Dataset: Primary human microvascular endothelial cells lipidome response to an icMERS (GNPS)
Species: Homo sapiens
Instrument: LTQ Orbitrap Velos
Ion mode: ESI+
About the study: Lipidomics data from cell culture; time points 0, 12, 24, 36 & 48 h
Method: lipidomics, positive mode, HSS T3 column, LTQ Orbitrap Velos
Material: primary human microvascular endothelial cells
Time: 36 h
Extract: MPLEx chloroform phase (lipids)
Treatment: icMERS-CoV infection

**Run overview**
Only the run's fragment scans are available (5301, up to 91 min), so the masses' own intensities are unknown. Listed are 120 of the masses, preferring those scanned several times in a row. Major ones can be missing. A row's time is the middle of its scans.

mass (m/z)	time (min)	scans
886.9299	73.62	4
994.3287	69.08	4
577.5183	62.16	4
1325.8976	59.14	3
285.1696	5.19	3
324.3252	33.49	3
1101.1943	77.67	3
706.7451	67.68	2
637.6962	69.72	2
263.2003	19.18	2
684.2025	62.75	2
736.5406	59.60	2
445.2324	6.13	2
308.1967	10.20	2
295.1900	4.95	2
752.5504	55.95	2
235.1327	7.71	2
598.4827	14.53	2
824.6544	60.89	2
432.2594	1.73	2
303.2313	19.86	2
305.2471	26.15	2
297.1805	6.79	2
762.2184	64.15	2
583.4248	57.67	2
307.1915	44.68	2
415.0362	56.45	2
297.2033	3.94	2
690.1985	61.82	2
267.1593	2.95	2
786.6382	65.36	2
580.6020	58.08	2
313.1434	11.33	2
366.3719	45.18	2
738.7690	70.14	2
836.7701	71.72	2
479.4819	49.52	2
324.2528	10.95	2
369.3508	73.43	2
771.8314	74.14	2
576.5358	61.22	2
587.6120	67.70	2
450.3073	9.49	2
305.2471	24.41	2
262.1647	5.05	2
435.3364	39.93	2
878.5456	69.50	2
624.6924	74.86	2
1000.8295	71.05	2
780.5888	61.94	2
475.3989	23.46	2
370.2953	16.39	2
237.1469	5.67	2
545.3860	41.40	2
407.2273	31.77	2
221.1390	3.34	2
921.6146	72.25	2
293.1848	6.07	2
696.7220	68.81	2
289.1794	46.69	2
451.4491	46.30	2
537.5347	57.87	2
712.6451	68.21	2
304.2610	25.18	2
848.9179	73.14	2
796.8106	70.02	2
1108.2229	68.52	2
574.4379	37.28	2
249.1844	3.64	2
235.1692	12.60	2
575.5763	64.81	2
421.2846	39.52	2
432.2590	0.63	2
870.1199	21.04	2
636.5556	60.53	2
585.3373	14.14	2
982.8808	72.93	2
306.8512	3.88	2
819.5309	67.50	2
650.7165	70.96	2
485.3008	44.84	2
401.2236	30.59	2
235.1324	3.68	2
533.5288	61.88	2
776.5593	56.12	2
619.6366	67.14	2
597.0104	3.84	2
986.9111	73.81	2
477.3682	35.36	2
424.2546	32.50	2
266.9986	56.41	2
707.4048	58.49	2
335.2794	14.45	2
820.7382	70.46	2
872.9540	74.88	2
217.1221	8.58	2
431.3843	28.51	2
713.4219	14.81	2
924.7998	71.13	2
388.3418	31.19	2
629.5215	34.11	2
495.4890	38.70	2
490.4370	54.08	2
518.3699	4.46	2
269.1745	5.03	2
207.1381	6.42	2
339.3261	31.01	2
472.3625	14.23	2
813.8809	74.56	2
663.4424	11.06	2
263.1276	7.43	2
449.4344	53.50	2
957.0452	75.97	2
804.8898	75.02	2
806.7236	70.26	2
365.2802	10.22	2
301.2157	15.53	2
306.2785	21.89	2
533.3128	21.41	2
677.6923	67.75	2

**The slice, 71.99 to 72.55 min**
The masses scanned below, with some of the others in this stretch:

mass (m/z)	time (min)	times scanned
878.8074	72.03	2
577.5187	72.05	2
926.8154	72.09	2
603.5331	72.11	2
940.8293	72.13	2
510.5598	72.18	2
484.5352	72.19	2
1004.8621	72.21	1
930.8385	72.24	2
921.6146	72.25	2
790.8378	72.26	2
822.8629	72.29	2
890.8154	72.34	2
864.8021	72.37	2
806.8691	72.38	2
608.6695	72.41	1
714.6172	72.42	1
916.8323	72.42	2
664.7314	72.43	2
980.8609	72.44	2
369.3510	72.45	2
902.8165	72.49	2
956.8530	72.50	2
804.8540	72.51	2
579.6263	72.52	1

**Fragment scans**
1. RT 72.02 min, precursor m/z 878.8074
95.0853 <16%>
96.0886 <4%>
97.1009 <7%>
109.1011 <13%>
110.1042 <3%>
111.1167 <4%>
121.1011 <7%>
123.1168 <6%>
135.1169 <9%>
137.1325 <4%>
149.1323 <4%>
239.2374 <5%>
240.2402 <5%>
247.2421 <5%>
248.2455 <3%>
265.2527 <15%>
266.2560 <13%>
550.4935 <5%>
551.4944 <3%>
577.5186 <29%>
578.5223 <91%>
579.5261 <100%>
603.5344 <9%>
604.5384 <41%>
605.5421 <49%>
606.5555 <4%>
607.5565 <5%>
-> Small ions: 135.1169 C10H15+, 123.1168 C9H15+, 121.1011 C9H13+, 109.1011 C8H13+, 97.1009 C7H13+, 95.0853 C7H11+.

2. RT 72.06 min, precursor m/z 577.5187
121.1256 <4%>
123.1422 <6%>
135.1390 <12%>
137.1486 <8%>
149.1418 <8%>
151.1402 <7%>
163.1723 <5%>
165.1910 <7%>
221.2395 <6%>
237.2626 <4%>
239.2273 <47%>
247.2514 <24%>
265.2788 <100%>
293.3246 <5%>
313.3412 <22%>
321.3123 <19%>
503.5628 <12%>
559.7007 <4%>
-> The ion is C37H69O4+. A better scan would help confirm this.

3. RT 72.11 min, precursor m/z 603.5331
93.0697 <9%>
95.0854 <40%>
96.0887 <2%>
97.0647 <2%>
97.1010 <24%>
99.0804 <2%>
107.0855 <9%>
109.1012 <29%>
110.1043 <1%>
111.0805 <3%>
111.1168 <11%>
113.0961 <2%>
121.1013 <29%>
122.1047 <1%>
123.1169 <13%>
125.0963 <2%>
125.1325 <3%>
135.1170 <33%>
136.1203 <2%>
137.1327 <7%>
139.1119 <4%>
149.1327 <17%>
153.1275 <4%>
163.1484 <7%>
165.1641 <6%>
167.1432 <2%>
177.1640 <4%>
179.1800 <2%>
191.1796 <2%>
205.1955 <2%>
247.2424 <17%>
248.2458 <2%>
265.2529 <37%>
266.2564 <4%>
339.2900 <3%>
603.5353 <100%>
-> The ion is C39H71O4+. Class: Glycerolipids.
Fragment ions:
  93.0697 = C7H9+
  95.0854 = C7H11+
  97.0647 = C6H9O+
  97.1010 = C7H13+
  99.0804 = C6H11O+
  107.0855 = C8H11+
  109.1012 = C8H13+
  111.0805 = C7H11O+
  111.1168 = C8H15+
  113.0961 = C7H13O+
  121.1013 = C9H13+
  123.1169 = C9H15+
  125.0963 = C8H13O+
  125.1325 = C9H17+
  135.1170 = C10H15+
  137.1327 = C10H17+
  139.1119 = C9H15O+
  149.1327 = C11H17+
  153.1275 = C10H17O+
  163.1484 = C12H19+
  165.1641 = C12H21+
  167.1432 = C11H19O+
  177.1640 = C13H21+
  179.1800 = C13H23+
  191.1796 = C14H23+
  247.2424 = C18H31+
  265.2529 = C18H33O+
  339.2900 = C21H39O3+
  603.5353 = C39H71O4+ (precursor)

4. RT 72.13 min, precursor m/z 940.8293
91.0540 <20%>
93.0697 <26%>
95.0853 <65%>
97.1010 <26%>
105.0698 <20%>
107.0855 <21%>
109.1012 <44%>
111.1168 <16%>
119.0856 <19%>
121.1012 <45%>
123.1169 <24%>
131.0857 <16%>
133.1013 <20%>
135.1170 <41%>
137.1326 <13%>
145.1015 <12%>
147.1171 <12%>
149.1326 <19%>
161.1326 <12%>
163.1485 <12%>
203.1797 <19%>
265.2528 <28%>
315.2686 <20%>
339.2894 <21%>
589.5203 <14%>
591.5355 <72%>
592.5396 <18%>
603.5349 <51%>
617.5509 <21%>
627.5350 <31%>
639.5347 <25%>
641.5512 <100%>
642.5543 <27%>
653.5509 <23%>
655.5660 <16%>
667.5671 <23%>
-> Level 3: TG 57:5 | C60H106O6 | [M+NH4]+. Sum composition; the individual chains are not resolved.
Fragment ions:
  91.0540 = C7H7+
  93.0697 = C7H9+
  95.0853 = C7H11+
  97.1010 = C7H13+
  105.0698 = C8H9+
  107.0855 = C8H11+
  109.1012 = C8H13+
  111.1168 = C8H15+
  119.0856 = C9H11+
  121.1012 = C9H13+
  123.1169 = C9H15+
  131.0857 = C10H11+
  133.1013 = C10H13+
  135.1170 = C10H15+
  137.1326 = C10H17+
  145.1015 = C11H13+
  147.1171 = C11H15+
  149.1326 = C11H17+
  161.1326 = C12H17+
  163.1485 = C12H19+
  203.1797 = C15H23+
  265.2528 = C18H33O+
  315.2686 = C22H35O+
  339.2894 = C21H39O3+
  589.5203 = C38H69O4+
  591.5355 = C38H71O4+
  603.5349 = C39H71O4+
  617.5509 = C40H73O4+
  627.5350 = C41H71O4+
  639.5347 = C42H71O4+
  641.5512 = C42H73O4+
  653.5509 = C43H73O4+
  655.5660 = C43H75O4+
  667.5671 = C44H75O4+

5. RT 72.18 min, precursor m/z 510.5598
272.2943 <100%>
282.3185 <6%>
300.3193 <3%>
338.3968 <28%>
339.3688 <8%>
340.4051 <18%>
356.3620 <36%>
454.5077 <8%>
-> Best ion formula, uncertain: C34H72NO+.
Fragment ions:
  272.2943 = C17H38NO+

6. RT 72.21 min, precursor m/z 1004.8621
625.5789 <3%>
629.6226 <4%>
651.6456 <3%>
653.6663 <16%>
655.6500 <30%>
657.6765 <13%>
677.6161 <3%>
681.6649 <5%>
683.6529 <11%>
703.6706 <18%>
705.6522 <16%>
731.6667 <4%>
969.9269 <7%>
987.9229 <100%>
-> Best ion formula, uncertain: C65H114NO6+.

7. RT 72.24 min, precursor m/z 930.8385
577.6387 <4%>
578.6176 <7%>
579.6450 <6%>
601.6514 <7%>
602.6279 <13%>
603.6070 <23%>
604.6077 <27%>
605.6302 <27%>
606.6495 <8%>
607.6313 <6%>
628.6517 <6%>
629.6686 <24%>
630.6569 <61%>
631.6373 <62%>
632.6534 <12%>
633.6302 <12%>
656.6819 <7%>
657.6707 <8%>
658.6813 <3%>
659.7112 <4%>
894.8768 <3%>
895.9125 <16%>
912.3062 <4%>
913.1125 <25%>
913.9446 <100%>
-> Best ion formula, uncertain: C59H110NO6+. What was isolated is the M+2 isotope of that ion.

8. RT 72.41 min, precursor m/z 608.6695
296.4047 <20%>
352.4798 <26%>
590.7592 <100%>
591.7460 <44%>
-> Likely inorganic or metal-containing ion. A better scan would help confirm this.

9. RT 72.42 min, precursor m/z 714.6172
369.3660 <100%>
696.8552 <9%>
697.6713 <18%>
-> Best ion formula, uncertain: C49H80NO2+. A better scan would help confirm this. Much of the strong signal is not assigned to this ion.

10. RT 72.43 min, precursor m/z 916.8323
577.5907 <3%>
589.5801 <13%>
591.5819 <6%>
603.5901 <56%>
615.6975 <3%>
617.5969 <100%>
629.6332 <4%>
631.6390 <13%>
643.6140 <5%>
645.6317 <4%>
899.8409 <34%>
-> Best ion formula, uncertain: C58H110NO6+.

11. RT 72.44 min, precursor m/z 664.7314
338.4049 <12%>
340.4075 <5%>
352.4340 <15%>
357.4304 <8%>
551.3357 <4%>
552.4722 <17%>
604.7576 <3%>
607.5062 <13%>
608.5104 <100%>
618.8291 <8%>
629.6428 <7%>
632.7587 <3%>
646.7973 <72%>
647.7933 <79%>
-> Likely inorganic or metal-containing ion.

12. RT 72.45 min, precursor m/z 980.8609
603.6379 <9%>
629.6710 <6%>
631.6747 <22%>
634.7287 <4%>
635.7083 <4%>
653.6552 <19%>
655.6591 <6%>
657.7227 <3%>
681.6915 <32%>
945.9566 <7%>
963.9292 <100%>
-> Best ion formula, uncertain: C63H114NO6+. Much of the strong signal is not assigned to this ion.

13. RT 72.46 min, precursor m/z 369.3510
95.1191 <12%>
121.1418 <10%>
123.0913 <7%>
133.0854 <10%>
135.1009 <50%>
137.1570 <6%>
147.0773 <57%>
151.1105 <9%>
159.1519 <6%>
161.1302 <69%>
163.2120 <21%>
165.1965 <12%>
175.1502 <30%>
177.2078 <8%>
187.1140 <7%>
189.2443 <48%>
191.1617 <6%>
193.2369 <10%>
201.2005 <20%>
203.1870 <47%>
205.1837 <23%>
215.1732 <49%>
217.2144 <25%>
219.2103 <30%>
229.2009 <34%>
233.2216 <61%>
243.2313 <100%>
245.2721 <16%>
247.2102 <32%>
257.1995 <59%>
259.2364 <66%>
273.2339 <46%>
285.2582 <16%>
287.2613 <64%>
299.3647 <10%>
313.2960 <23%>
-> The ion is C27H45+. A better scan would help confirm this. Much of the strong signal is not assigned to this ion.

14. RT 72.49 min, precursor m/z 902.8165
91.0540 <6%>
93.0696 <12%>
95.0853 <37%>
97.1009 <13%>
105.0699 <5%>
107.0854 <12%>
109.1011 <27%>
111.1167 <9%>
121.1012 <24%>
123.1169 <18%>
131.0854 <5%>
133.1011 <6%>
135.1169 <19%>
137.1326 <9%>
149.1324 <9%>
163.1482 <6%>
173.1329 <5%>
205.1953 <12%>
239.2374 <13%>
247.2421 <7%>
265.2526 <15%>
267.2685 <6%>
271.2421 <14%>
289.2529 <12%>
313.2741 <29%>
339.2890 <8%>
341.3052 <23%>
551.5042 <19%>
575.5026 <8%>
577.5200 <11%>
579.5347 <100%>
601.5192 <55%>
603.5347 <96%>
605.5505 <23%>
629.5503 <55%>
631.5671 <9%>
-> Level 3: TG 54:3 | C57H104O6 | [M+NH4]+. Sum composition; the individual chains are not resolved.
Fragment ions:
  91.0540 = C7H7+
  93.0696 = C7H9+
  95.0853 = C7H11+
  97.1009 = C7H13+
  105.0699 = C8H9+
  107.0854 = C8H11+
  109.1011 = C8H13+
  111.1167 = C8H15+
  121.1012 = C9H13+
  123.1169 = C9H15+
  131.0854 = C10H11+
  133.1011 = C10H13+
  135.1169 = C10H15+
  137.1326 = C10H17+
  149.1324 = C11H17+
  163.1482 = C12H19+
  173.1329 = C13H17+
  205.1953 = C15H25+
  239.2374 = C16H31O+
  247.2421 = C18H31+
  265.2526 = C18H33O+
  267.2685 = C18H35O+
  271.2421 = C20H31+
  289.2529 = C20H33O+
  313.2741 = C19H37O3+
  339.2890 = C21H39O3+
  341.3052 = C21H41O3+
  551.5042 = C35H67O4+
  575.5026 = C37H67O4+
  577.5200 = C37H69O4+
  579.5347 = C37H71O4+
  601.5192 = C39H69O4+
  603.5347 = C39H71O4+
  605.5505 = C39H73O4+
  629.5503 = C41H73O4+
  631.5671 = C41H75O4+

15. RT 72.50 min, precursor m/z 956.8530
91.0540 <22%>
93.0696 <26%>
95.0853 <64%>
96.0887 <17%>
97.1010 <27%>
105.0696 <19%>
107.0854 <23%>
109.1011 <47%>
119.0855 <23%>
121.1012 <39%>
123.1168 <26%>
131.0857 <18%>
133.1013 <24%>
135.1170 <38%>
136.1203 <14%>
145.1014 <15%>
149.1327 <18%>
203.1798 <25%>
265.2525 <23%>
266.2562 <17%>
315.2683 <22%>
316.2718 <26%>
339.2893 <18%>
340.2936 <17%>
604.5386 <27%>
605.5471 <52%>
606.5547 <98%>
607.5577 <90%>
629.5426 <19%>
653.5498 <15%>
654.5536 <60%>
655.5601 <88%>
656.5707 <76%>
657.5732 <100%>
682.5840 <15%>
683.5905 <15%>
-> Best ion formula, uncertain: C61H112NO6+. What was isolated is the M+2 isotope of that ion.

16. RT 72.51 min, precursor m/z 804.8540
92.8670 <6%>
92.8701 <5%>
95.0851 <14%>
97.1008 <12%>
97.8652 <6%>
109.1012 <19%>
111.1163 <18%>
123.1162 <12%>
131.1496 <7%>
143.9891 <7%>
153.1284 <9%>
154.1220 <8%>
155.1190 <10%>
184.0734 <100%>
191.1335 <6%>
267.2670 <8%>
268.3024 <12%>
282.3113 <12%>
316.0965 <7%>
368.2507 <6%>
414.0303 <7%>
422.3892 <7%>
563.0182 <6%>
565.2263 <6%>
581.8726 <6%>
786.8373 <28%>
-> Small ions: 123.1162 C9H15+, 111.1163 C8H15+, 109.1012 C8H13+, 97.1008 C7H13+, 95.0851 C7H11+.

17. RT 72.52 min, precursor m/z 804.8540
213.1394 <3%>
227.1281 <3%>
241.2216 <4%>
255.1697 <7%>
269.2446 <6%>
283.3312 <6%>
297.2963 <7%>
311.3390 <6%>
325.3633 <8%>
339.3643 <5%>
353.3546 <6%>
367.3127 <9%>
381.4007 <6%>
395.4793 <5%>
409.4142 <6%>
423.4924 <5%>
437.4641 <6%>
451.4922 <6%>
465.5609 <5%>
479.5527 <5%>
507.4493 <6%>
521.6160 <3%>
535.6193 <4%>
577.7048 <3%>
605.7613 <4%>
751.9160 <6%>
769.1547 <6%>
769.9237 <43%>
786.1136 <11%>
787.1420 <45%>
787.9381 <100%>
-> Best ion formula, uncertain: C54H110NO2+. A better scan would help confirm this. Much of the strong signal is not assigned to this ion.

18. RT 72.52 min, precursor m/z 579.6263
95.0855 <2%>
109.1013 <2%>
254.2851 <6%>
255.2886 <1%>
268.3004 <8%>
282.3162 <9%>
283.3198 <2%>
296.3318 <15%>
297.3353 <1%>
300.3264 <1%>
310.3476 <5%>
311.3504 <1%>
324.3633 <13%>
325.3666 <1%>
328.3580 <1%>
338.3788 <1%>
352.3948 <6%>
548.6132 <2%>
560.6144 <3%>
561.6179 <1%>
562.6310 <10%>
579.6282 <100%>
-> Best ion formula, uncertain: C39H80NO+. What was isolated is the M+1 isotope of that ion.

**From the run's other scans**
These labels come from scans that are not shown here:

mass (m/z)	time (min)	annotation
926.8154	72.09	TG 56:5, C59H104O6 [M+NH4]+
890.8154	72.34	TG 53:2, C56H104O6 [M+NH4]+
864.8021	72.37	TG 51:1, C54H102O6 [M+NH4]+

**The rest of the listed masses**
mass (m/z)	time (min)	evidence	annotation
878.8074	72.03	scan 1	not assigned
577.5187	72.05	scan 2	probably C37H69O4+
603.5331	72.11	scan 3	C39H71O4+
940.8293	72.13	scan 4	TG 57:5, C60H106O6 [M+NH4]+
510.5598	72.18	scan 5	tentatively C34H72NO+
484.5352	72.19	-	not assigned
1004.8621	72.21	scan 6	tentatively C65H114NO6+
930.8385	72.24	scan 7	perhaps an isotope peak of C59H110NO6+
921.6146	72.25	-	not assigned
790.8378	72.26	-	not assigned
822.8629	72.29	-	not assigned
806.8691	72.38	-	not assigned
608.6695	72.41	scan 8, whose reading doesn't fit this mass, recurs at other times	not assigned (perhaps background, or a peak's tail)
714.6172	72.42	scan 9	tentatively C49H80NO2+ (the spectrum may be mixed)
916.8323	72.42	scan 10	tentatively C58H110NO6+
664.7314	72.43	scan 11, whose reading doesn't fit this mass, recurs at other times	not assigned (perhaps background, or a peak's tail)
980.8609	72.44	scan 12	tentatively C63H114NO6+ (the spectrum may be mixed)
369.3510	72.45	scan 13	probably C27H45+ (the spectrum may be mixed)
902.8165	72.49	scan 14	TG 54:3, C57H104O6 [M+NH4]+
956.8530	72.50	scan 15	perhaps an isotope peak of C61H112NO6+
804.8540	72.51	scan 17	tentatively C54H110NO2+ (the spectrum may be mixed)
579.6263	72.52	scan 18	perhaps an isotope peak of C39H80NO+